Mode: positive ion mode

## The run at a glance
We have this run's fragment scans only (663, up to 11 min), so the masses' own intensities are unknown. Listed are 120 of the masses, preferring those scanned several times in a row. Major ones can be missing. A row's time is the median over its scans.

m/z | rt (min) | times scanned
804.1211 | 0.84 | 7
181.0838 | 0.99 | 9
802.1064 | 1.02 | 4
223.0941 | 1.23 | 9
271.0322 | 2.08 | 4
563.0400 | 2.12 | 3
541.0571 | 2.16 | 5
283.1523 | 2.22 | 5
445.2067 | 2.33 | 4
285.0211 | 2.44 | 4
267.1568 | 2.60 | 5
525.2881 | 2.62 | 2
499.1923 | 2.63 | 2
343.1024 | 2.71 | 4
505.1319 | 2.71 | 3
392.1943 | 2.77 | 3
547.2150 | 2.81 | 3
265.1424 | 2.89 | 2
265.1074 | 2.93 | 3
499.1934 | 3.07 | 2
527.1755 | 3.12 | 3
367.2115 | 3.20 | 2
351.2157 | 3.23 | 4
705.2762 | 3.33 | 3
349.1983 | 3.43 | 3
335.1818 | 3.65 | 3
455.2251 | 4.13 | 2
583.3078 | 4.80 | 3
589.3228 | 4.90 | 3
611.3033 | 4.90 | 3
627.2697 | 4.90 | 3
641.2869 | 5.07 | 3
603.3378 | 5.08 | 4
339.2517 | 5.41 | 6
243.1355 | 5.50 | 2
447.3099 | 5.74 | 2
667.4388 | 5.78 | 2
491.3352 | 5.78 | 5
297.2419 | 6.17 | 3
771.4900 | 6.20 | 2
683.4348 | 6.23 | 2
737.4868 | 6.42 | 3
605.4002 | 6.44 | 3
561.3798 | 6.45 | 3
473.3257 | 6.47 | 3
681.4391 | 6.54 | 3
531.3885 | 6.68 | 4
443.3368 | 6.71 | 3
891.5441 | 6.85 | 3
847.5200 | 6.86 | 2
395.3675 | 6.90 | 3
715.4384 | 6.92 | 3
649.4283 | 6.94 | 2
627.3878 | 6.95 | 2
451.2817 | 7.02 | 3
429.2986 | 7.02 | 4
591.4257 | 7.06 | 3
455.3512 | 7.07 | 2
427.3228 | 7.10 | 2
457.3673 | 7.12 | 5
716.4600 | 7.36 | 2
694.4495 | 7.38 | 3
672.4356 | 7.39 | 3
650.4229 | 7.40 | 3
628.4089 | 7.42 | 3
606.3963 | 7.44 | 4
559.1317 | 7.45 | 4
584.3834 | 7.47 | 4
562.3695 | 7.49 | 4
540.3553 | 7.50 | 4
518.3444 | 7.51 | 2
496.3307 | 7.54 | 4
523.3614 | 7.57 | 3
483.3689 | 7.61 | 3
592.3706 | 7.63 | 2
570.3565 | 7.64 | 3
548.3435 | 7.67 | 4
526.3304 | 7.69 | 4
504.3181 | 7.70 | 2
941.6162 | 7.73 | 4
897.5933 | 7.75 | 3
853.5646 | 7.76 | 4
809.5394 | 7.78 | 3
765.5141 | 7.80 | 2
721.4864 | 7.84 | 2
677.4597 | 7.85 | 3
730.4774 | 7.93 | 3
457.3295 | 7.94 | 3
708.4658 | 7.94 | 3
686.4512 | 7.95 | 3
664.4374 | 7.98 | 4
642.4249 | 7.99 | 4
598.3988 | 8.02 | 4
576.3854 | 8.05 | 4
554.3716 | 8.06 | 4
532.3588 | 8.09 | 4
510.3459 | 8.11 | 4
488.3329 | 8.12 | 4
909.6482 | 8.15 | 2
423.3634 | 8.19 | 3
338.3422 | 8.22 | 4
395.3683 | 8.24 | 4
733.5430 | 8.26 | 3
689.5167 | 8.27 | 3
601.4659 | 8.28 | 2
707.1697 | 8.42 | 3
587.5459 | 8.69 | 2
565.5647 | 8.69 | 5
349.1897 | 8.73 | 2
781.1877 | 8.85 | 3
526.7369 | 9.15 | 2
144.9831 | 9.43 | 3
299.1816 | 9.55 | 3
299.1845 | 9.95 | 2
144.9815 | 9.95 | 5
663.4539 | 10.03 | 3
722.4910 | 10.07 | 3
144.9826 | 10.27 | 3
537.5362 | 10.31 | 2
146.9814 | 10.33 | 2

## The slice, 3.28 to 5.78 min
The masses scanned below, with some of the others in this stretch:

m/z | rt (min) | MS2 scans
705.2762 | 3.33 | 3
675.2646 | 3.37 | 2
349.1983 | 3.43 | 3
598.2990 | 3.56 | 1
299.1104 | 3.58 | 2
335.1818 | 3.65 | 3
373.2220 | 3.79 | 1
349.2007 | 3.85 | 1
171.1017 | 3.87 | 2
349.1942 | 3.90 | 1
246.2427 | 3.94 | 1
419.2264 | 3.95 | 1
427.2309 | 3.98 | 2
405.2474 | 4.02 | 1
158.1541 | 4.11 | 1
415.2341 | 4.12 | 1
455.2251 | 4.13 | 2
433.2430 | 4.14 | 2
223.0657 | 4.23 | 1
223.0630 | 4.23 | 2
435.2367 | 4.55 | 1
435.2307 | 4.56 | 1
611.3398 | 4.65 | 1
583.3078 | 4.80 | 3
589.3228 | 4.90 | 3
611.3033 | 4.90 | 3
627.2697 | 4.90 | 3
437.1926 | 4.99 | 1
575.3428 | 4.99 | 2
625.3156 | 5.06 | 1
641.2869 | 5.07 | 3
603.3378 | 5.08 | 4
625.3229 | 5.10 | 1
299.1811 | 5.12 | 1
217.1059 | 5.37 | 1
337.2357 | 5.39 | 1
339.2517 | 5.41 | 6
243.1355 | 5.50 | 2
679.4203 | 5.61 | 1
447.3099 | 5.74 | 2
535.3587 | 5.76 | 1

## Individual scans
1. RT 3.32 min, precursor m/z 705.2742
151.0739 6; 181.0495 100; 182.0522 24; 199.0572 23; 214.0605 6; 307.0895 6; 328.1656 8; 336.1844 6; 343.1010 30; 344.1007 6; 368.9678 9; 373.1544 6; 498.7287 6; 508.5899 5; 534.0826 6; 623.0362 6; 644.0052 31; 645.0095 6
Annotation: Best ion formula, uncertain: C35H45O15+. A better scan would help confirm this. Confidence 0.78.
Peak assignments: 343.1010 C15H19O9+; 181.0495 C9H9O4+

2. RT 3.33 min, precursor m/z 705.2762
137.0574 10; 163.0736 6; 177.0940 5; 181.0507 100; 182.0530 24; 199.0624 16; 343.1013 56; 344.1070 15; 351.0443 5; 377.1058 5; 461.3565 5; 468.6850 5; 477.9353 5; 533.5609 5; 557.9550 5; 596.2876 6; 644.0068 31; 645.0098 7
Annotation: Best ion formula, uncertain: C35H45O15+. A better scan would help confirm this.

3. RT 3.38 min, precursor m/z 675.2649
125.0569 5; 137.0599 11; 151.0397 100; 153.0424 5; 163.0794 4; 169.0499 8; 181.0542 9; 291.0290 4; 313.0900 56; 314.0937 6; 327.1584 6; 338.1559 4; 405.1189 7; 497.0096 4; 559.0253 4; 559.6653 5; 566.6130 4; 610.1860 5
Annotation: Likely formula C34H42O14 ([M+H]+, ion C34H43O14+).

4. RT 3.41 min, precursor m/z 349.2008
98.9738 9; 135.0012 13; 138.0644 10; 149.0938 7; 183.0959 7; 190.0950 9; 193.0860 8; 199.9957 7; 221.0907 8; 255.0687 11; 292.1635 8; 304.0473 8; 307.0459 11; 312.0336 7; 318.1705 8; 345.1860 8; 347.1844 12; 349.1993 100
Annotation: Best ion formula, uncertain: C20H29O5+. A better scan would help confirm this.

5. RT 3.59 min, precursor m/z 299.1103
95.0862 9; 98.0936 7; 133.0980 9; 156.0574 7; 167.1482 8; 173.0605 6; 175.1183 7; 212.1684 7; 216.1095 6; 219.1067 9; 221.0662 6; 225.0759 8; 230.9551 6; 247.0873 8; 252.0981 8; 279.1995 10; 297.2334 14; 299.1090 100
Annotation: Best ion formula, uncertain: C12H20NaO7+. A better scan would help confirm this.

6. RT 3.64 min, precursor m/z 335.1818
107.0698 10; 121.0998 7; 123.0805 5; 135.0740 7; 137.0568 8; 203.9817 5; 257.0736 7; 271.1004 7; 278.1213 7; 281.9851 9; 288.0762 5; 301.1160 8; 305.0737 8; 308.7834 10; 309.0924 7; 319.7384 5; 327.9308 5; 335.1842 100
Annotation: Best ion formula, uncertain: C17H28NaO5+. A better scan would help confirm this.

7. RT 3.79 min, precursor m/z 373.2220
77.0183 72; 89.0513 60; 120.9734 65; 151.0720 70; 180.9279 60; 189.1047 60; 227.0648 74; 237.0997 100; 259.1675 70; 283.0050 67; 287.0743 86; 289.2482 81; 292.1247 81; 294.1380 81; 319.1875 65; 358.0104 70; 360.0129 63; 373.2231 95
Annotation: Best ion formula, uncertain: C19H33O7+. A better scan would help confirm this. Some main peaks are unassigned, so the spectrum may be mixed.

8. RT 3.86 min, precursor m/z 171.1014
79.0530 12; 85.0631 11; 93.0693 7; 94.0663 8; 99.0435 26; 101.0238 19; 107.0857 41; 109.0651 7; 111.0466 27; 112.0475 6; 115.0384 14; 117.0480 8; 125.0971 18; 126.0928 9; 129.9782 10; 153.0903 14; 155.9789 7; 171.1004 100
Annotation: Ion formula C9H15O3+; adduct and structure open. A better scan would help confirm this.

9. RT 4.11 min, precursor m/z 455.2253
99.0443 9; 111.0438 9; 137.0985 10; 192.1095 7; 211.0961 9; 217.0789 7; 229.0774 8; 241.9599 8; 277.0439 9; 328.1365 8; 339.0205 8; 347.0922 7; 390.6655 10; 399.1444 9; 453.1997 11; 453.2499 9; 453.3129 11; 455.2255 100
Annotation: Best ion formula, uncertain: C21H36NaO9+. A better scan would help confirm this.

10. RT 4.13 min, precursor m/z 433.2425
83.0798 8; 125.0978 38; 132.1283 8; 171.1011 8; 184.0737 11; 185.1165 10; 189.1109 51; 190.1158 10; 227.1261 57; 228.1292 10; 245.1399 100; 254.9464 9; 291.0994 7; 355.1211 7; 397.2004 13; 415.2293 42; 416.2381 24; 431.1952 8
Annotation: Best ion formula, uncertain: C21H37O9+.

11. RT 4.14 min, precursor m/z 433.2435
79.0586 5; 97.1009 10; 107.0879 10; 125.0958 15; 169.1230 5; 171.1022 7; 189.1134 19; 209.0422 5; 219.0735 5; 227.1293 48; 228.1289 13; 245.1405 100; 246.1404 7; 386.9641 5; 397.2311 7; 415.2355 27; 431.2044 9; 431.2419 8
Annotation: Best ion formula, uncertain: C21H37O9+. A better scan would help confirm this.

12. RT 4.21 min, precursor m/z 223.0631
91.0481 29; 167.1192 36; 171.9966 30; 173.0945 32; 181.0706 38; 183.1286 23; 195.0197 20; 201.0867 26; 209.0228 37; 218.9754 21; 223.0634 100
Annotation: Likely siloxane background ion. A better scan would help confirm this. Confidence 0.93.

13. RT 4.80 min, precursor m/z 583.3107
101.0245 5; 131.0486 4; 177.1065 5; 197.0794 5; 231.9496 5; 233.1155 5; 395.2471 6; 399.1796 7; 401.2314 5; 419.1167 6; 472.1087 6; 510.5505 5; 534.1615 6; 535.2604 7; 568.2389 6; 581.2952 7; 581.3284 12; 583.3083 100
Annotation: Best ion formula, uncertain: C28H48NaO11+. This ion alone may not settle the call.

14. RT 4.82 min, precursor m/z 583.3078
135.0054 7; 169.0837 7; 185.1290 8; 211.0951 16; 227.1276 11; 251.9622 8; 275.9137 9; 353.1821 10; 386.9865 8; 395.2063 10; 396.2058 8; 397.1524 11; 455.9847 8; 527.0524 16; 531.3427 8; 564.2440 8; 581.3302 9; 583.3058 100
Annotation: Ion formula C28H48NaO11+; adduct and structure open. This ion alone may not settle the call.

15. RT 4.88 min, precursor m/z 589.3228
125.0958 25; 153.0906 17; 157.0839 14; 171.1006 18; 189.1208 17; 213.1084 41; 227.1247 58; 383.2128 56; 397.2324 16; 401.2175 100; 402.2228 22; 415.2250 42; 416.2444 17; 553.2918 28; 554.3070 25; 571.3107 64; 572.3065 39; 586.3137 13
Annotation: Ion formula C29H49O12+; adduct and structure open. A better scan would help confirm this.

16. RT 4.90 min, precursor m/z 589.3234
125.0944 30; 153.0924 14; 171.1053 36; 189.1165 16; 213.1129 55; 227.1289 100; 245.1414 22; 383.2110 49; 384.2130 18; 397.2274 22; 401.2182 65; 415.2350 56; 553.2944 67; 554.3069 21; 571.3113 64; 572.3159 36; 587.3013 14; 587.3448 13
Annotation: Ion formula C29H49O12+; adduct and structure open. A better scan would help confirm this.

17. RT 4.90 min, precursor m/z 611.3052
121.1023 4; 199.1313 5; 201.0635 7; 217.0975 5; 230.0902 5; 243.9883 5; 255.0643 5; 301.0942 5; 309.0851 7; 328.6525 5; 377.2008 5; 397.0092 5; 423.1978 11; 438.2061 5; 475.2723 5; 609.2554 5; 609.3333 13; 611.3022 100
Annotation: Ion formula C29H48NaO12+; adduct and structure open. A better scan would help confirm this.

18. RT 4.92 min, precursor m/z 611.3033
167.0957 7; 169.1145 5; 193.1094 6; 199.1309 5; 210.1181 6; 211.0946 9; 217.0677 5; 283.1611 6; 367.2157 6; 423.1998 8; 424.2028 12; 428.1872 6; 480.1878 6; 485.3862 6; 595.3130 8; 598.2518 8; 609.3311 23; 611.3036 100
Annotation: Best ion formula, uncertain: C29H48NaO12+. A better scan would help confirm this.

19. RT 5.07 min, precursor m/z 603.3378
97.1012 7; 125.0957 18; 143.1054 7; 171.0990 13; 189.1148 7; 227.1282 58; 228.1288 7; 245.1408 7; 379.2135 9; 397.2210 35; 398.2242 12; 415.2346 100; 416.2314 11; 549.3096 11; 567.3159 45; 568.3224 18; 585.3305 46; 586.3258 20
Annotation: Best ion formula, uncertain: C30H51O12+. This ion alone may not settle the call.

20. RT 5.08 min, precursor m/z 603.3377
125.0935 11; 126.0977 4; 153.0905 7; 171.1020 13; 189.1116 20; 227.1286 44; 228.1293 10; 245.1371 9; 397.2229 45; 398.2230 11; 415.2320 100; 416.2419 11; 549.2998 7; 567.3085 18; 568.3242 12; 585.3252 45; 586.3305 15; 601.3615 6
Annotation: Best ion formula, uncertain: C30H51O12+.
Peak assignments: 585.3252 C30H49O11+ (H2O lost); 568.3242 C30H48O10+•; 415.2320 C21H35O8+; 397.2229 C21H33O7+; 245.1371 C12H21O5+; 189.1116 C9H17O4+; 171.1020 C9H15O3+; 153.0905 C9H13O2+

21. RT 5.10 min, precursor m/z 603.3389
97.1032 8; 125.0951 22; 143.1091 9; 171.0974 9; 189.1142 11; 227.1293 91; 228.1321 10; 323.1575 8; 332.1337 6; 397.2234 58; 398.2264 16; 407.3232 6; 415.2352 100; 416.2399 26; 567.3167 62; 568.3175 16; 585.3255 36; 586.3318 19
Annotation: Best ion formula, uncertain: C30H51O12+. This ion alone may not settle the call.

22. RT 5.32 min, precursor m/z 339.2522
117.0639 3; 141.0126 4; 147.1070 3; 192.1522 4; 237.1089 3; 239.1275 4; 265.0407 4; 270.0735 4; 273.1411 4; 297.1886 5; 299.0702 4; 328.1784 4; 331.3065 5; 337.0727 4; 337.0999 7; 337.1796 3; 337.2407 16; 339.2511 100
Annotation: Best ion formula, uncertain: C20H35O4+. A better scan would help confirm this.

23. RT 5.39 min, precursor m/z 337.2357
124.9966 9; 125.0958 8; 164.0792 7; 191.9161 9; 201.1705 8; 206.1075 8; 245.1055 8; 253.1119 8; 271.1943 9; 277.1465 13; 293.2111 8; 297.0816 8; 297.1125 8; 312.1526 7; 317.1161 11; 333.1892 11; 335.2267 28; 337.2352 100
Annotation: Best ion formula, uncertain: C18H34NaO4+. This ion alone may not settle the call.

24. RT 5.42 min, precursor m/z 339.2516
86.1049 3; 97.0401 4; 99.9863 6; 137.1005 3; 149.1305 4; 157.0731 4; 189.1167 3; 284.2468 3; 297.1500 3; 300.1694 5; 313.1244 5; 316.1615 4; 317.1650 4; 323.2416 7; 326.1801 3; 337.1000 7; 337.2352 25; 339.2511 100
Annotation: Best ion formula, uncertain: C20H35O4+. A better scan would help confirm this.

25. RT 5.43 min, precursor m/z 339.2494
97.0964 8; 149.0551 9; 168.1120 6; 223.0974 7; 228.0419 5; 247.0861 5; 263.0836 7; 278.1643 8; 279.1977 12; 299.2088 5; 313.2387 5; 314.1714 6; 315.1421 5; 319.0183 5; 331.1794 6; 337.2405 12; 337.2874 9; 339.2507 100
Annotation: Best ion formula, uncertain: C18H36NaO4+. A better scan would help confirm this.

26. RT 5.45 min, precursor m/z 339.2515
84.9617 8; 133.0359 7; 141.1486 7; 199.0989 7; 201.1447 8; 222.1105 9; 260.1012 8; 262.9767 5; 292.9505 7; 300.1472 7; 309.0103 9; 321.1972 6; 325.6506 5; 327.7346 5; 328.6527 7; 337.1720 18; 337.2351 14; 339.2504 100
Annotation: Best ion formula, uncertain: C18H36NaO4+. A better scan would help confirm this.

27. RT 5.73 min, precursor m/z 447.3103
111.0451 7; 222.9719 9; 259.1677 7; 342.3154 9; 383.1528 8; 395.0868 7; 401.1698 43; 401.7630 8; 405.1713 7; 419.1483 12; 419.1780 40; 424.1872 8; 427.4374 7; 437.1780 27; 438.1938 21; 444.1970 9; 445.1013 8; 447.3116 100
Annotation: Best ion formula, uncertain: C27H43O5+. Some main peaks are unassigned, so the spectrum may be mixed.

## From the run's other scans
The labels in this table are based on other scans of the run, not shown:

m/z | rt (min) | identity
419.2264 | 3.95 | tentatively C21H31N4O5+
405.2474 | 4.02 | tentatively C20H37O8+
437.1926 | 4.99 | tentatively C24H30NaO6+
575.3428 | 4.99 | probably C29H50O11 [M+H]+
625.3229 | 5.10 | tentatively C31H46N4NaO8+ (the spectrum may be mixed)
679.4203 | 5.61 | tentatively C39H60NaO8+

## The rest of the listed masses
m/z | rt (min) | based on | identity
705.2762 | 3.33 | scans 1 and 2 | tentatively C35H45O15+
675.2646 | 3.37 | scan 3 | probably C34H42O14 [M+H]+
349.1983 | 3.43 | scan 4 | tentatively C20H29O5+
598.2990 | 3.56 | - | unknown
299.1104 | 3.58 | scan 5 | tentatively C12H20NaO7+
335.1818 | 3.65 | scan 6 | tentatively C17H28NaO5+
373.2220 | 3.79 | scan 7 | tentatively C19H33O7+ (the spectrum may be mixed)
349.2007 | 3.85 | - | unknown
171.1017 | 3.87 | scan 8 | probably C9H15O3+
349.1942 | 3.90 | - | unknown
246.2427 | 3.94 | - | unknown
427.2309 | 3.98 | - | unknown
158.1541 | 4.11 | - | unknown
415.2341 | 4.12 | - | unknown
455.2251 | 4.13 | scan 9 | tentatively C21H36NaO9+
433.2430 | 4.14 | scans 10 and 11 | tentatively C21H37O9+
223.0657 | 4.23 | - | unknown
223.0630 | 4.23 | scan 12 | probably a siloxane background ion
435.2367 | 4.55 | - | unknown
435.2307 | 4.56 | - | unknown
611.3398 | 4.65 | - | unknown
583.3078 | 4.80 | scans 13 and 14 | tentatively C28H48NaO11+
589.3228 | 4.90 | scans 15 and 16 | probably C29H49O12+
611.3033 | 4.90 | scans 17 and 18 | probably C29H48NaO12+
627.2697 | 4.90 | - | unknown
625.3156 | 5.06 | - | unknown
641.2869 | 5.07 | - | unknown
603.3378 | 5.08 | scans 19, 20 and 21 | tentatively C30H51O12+
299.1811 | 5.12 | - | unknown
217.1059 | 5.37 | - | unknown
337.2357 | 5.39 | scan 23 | tentatively C18H34NaO4+
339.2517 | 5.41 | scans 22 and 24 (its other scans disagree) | tentatively C20H35O4+
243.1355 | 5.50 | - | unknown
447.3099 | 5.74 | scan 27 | tentatively C27H43O5+ (the spectrum may be mixed)
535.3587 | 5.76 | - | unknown